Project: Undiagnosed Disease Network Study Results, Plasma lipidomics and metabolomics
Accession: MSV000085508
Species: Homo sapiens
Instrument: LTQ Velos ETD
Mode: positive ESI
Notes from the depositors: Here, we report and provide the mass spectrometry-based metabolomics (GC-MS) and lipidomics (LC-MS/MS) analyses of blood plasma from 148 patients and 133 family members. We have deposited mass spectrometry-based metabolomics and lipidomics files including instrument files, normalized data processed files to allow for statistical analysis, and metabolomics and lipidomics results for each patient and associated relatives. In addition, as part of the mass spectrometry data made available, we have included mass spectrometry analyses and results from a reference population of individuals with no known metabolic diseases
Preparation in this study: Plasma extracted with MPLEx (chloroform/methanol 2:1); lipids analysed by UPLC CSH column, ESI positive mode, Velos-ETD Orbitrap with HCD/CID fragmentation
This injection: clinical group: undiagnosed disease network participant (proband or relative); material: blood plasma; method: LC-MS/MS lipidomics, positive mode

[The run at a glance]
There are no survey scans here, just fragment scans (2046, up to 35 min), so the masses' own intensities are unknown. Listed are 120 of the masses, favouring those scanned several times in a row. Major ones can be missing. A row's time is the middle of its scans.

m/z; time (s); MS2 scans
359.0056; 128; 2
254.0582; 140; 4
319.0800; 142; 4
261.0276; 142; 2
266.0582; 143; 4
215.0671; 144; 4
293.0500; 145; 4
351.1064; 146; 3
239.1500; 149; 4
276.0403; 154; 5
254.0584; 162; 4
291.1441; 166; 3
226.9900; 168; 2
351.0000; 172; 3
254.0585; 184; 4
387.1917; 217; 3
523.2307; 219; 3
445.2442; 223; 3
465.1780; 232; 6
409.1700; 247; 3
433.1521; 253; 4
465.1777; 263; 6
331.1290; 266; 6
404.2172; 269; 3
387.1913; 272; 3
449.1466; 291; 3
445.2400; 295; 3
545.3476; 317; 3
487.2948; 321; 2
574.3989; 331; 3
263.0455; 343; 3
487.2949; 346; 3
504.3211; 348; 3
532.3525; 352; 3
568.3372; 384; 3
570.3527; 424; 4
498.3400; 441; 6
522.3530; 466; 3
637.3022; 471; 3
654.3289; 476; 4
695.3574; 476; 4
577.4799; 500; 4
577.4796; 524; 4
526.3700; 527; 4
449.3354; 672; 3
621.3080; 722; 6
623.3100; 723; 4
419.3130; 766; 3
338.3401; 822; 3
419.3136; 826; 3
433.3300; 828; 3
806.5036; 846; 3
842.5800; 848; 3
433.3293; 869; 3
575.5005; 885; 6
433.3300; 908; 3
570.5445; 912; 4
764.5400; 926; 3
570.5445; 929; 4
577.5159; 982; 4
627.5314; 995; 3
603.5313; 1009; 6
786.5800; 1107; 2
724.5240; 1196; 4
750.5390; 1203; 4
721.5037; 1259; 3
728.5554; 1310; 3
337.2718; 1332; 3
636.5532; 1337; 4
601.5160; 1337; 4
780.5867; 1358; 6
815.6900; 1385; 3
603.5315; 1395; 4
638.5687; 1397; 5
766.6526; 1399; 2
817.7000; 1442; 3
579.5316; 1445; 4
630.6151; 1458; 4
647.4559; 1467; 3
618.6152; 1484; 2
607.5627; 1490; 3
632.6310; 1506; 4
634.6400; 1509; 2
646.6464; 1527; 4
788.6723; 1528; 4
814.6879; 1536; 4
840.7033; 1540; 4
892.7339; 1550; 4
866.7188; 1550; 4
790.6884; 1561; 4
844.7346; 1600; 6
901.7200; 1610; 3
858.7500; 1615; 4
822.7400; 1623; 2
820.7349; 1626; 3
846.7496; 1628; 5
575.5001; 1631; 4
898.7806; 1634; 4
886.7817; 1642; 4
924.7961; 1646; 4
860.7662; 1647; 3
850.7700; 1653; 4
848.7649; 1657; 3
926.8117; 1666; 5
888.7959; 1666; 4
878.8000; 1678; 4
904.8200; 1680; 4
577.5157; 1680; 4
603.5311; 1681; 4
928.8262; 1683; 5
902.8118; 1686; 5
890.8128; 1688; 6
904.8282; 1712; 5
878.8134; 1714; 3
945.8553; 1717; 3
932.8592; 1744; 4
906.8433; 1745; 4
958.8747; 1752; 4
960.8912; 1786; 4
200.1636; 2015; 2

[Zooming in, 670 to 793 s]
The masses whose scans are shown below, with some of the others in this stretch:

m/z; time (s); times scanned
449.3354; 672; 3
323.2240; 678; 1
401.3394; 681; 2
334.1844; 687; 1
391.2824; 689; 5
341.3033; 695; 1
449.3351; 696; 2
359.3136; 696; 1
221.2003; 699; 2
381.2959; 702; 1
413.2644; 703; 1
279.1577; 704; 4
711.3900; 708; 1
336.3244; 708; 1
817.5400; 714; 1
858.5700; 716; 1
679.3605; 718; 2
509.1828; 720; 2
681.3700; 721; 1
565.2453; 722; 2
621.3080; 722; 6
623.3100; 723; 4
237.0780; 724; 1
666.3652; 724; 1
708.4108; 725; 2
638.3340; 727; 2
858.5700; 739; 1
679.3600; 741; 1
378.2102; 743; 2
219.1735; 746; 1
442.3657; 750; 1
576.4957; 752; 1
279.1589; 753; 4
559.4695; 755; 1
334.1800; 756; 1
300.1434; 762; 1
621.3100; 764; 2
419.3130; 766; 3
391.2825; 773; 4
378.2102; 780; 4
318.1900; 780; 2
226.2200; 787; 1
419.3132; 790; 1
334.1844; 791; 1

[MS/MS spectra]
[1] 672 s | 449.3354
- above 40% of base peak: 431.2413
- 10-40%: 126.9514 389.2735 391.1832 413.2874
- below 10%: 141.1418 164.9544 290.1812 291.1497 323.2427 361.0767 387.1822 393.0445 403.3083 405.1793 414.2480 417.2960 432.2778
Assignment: Tentative composition C26H45N2O4+. This scan alone may not settle the call. Much of the strong signal is not assigned to this ion.

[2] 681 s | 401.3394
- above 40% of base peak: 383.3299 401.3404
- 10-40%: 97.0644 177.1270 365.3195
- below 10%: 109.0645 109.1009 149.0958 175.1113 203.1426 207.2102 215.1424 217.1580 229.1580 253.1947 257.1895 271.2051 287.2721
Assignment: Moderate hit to 7-alpha-hydroxy-4-cholesten-3-one, CC(C)CCCC(C)C1CCC2C3C(O)CC4=CC(=O)CCC4(C)C3CCC12C; C27H44O2 as [M+H]+. The formula is firmer than the structure. The isomer 7alpha-Hydroxy-4-cholesten-3-one (CC(C)CCCC(C)C1CCC2C3C(O)C=C4CC(=O)CCC4(C)C3CCC12C) fits about as well.
Annotated peaks: 401.3404: C27H45O2+ (precursor); 383.3299: C27H43O+; 365.3195: C27H41+; 287.2721: C21H35+; 271.2051: C19H27O+; 257.1895: C18H25O+; 229.1580: C16H21O+; 217.1580: C15H21O+; 207.2102: C15H27+; 203.1426: C14H19O+; 177.1270: C12H17O+; 175.1113: C12H15O+; 149.0958: C10H13O+; 109.1009: C8H13+; 97.0644: C6H9O+

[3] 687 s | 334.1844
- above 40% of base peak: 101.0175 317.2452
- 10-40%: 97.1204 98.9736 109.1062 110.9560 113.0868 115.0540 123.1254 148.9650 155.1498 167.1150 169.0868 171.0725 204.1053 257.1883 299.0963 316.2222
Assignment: Ion formula C15H28NO7+; adduct and structure open. This scan alone may not settle the call. Much of the strong signal is not assigned to this ion.

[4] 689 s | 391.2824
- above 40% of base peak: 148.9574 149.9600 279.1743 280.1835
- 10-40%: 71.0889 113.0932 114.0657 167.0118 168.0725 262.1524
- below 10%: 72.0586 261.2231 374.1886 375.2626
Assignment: Tentative composition C24H39O4+. This scan alone may not settle the call. Much of the strong signal is not assigned to this ion.

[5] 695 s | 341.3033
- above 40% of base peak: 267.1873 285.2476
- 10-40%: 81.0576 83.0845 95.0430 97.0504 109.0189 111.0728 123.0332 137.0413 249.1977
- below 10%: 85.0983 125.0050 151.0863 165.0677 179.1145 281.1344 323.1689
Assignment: Tentative composition C21H41O3+. This scan alone may not settle the call. Much of the strong signal is not assigned to this ion.

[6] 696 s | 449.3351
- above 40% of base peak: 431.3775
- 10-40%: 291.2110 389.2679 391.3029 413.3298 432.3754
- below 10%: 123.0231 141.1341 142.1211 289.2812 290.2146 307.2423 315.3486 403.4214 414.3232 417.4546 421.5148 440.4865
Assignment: Tentative composition C26H45N2O4+. This scan alone may not settle the call. Much of the strong signal is not assigned to this ion.

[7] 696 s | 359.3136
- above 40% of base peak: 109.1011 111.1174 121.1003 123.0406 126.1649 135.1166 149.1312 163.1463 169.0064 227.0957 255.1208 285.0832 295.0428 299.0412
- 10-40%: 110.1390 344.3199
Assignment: Ion formula C21H43O4+; adduct and structure open.

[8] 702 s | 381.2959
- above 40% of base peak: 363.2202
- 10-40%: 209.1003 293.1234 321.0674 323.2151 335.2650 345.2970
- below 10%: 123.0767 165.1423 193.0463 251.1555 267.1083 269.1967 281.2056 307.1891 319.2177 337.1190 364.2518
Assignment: Tentative composition C21H42NaO4+. Another ion of the same compound would help confirm this. Much of the strong signal is not assigned to this ion.

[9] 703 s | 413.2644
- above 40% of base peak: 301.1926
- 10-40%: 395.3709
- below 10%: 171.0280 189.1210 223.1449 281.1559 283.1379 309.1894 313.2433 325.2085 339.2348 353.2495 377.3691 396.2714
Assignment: Tentative composition C24H38NaO4+. This scan alone may not settle the call.

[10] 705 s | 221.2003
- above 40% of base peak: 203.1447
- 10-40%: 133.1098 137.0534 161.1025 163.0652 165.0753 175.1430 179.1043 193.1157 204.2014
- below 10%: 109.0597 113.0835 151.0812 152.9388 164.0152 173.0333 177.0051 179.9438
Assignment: Tentative composition C14H25N2+. This scan alone may not settle the call. Much of the strong signal is not assigned to this ion.

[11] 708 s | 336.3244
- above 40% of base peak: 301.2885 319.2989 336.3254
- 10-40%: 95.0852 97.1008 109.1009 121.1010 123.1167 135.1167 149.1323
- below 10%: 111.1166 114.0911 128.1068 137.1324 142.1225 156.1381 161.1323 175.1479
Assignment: Ion formula C22H42NO+; adduct and structure open.
Annotated peaks: 336.3254: C22H42NO+ (precursor); 319.2989: C22H39O+; 301.2885: C22H37+; 175.1479: C13H19+; 161.1323: C12H17+; 156.1381: C9H18NO+; 149.1323: C11H17+; 142.1225: C8H16NO+; 137.1324: C10H17+; 135.1167: C10H15+; 128.1068: C7H14NO+; 123.1167: C9H15+; 121.1010: C9H13+; 114.0911: C6H12NO+; 111.1166: C8H15+; 109.1009: C8H13+; 97.1008: C7H13+; 95.0852: C7H11+

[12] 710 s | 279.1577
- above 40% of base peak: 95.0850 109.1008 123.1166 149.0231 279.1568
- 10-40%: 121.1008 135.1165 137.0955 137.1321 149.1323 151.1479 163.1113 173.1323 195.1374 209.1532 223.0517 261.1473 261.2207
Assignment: Ion C16H23O4+, likely [M+H]+ of C16H22O4; structure open. Likely class: Benzene and substituted derivatives.
Annotated peaks: 279.1568: C16H23O4+ (precursor); 261.1473: C16H21O3+; 209.1532: C13H21O2+; 195.1374: C12H19O2+; 173.1323: C13H17+; 163.1113: C11H15O+; 151.1479: C11H19+; 149.1323: C11H17+; 149.0231: C8H5O3+; 137.1321: C10H17+; 137.0955: C9H13O+; 135.1165: C10H15+; 123.1166: C9H15+; 121.1008: C9H13+; 109.1008: C8H13+; 95.0850: C7H11+

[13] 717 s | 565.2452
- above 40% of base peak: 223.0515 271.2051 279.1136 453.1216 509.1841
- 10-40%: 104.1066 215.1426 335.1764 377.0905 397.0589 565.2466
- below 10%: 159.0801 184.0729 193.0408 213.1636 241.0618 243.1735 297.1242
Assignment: Tentative composition C29H43O7P2+.
Annotated peaks: 565.2466: C29H43O7P2+ (precursor); 509.1841: C25H35O7P2+; 453.1216: C21H27O7P2+; 397.0589: C17H19O7P2+; 377.0905: C15H23O7P2+; 335.1764: C19H28O3P+; 297.1242: C15H22O4P+; 279.1136: C15H20O3P+; 271.2051: C19H27O+; 243.1735: C17H23O+; 241.0618: C11H14O4P+; 223.0515: C11H12O3P+; 215.1426: C15H19O+; 213.1636: C16H21+; 159.0801: C11H11O+

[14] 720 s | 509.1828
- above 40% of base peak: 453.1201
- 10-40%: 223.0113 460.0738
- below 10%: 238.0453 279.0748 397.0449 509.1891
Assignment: The ion is best explained as C23H27F2N4O7+.
Annotated peaks: 453.1201: C19H19F2N4O7+

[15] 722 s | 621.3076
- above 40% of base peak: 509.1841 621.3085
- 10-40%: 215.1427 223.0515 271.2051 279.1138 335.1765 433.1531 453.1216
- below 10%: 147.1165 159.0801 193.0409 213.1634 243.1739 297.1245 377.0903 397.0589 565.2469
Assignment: Ion C33H51O7P2+, likely [M+H]+ of C33H50O7P2; structure open.
Annotated peaks: 621.3085: C33H51O7P2+ (precursor); 565.2469: C29H43O7P2+; 509.1841: C25H35O7P2+; 453.1216: C21H27O7P2+; 433.1531: C19H31O7P2+; 397.0589: C17H19O7P2+; 377.0903: C15H23O7P2+; 335.1765: C19H28O3P+; 297.1245: C15H22O4P+; 279.1138: C15H20O3P+; 271.2051: C19H27O+; 243.1739: C17H23O+; 223.0515: C11H12O3P+; 215.1427: C15H19O+; 213.1634: C16H21+; 159.0801: C11H11O+; 147.1165: C11H15+

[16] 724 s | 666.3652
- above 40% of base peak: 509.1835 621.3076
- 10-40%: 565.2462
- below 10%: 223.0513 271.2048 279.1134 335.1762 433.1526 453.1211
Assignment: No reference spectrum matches. Candidate ion formulas, none certain: C35H58NO7P2+, score 0.48.

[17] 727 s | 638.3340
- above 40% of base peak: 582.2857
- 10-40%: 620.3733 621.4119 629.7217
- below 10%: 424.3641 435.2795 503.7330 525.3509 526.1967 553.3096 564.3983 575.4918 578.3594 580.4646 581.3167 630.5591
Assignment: Tentative composition C33H54NO7P2+. Another ion of the same compound would help confirm this.
Annotated peaks: 582.2857: C30H48O7P2+•

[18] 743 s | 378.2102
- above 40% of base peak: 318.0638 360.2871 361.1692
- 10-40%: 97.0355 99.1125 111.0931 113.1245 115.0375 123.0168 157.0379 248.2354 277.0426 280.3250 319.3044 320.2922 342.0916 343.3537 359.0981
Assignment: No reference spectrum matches. Formula: undetermined.

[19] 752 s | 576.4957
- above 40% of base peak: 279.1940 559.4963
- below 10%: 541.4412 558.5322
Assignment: Ion formula C36H66NO4+; adduct and structure open. This scan alone may not settle the call.

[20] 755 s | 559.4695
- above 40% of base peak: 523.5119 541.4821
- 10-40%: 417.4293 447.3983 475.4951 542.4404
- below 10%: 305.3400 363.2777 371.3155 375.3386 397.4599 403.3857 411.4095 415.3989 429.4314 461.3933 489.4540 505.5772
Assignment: Tentative composition C36H63O4+. This scan alone may not settle the call. Much of the strong signal is not assigned to this ion.

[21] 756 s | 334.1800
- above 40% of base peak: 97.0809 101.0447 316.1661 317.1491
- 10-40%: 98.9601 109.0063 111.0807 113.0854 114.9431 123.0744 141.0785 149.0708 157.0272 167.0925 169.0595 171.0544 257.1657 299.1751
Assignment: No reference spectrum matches. Formula: undetermined.

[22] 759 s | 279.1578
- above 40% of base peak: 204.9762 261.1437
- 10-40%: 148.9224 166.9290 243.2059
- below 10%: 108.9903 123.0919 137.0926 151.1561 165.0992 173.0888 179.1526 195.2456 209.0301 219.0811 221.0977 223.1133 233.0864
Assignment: Ion formula C16H23O4+; adduct and structure open. This scan alone may not settle the call. Much of the strong signal is not assigned to this ion.

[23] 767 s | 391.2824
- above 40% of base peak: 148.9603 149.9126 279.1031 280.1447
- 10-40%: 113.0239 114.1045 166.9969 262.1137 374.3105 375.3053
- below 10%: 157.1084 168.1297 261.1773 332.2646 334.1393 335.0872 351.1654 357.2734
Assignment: Tentative composition C24H39O4+. This scan alone may not settle the call. Much of the strong signal is not assigned to this ion.

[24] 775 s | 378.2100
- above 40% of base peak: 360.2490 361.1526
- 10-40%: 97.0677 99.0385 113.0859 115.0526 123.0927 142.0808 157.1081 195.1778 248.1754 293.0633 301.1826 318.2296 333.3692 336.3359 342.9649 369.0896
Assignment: Ion formula C17H32NO8+; adduct and structure open. This scan alone may not settle the call. Much of the strong signal is not assigned to this ion.

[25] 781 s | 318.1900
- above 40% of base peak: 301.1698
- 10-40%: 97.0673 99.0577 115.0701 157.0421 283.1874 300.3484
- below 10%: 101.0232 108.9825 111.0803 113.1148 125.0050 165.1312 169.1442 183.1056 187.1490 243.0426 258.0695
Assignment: Ion formula C15H28NO6+; adduct and structure open. This scan alone may not settle the call. Much of the strong signal is not assigned to this ion.

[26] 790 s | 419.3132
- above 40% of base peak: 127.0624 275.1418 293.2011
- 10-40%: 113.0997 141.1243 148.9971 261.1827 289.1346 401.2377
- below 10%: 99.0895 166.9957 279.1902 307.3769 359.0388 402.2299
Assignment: Ion formula C26H43O4+; adduct and structure open. This scan alone may not settle the call. Much of the strong signal is not assigned to this ion.

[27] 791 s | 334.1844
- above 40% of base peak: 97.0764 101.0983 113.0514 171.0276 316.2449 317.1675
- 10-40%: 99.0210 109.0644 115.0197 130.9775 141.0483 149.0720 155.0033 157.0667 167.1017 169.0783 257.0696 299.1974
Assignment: Ion formula C15H28NO7+; adduct and structure open. This scan alone may not settle the call. Much of the strong signal is not assigned to this ion.

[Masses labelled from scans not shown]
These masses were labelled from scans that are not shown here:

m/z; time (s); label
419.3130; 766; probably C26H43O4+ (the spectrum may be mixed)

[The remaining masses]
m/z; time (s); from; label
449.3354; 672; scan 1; tentatively C26H45N2O4+ (the spectrum may be mixed)
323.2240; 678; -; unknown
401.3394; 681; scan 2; tentatively 7-alpha-hydroxy-4-cholesten-3-one or an isomer, C27H44O2 [M+H]+
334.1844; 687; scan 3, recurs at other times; probably C15H28NO7+ (the spectrum may be mixed) (perhaps background, or a peak's tail)
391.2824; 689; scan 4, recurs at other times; tentatively C24H39O4+ (the spectrum may be mixed) (perhaps background, or a peak's tail)
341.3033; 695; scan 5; tentatively C21H41O3+ (the spectrum may be mixed)
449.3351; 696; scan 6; tentatively C26H45N2O4+ (the spectrum may be mixed)
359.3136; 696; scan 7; probably C21H43O4+
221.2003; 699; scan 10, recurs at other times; tentatively C14H25N2+ (the spectrum may be mixed) (perhaps background, or a peak's tail)
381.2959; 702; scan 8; tentatively C21H42NaO4+ (the spectrum may be mixed)
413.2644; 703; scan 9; tentatively C24H38NaO4+
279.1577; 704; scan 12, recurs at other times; probably C16H22O4 [M+H]+ (perhaps background, or a peak's tail)
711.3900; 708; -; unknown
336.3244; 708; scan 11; C22H42NO+
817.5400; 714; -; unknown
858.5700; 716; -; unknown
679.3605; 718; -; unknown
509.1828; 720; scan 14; C23H27F2N4O7+
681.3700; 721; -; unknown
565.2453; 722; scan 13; tentatively C29H43O7P2+
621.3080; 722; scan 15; probably C33H50O7P2 [M+H]+
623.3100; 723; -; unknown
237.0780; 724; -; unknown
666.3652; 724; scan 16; unknown
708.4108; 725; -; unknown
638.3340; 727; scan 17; tentatively C33H54NO7P2+
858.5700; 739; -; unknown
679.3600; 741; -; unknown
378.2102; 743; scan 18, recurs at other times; unknown (perhaps background, or a peak's tail)
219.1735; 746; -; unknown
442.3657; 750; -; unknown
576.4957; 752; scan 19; probably C36H66NO4+
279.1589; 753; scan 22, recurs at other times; probably C16H23O4+ (the spectrum may be mixed) (perhaps background, or a peak's tail)
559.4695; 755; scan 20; tentatively C36H63O4+ (the spectrum may be mixed)
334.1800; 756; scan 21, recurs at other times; unknown (perhaps background, or a peak's tail)
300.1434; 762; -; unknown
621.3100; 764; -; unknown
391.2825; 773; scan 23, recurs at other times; tentatively C24H39O4+ (the spectrum may be mixed) (perhaps background, or a peak's tail)
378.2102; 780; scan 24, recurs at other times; probably C17H32NO8+ (the spectrum may be mixed) (perhaps background, or a peak's tail)
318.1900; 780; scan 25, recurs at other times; probably C15H28NO6+ (the spectrum may be mixed) (perhaps background, or a peak's tail)
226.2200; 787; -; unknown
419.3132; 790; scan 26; probably C26H43O4+ (the spectrum may be mixed)
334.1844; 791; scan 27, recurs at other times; probably C15H28NO7+ (the spectrum may be mixed) (perhaps background, or a peak's tail)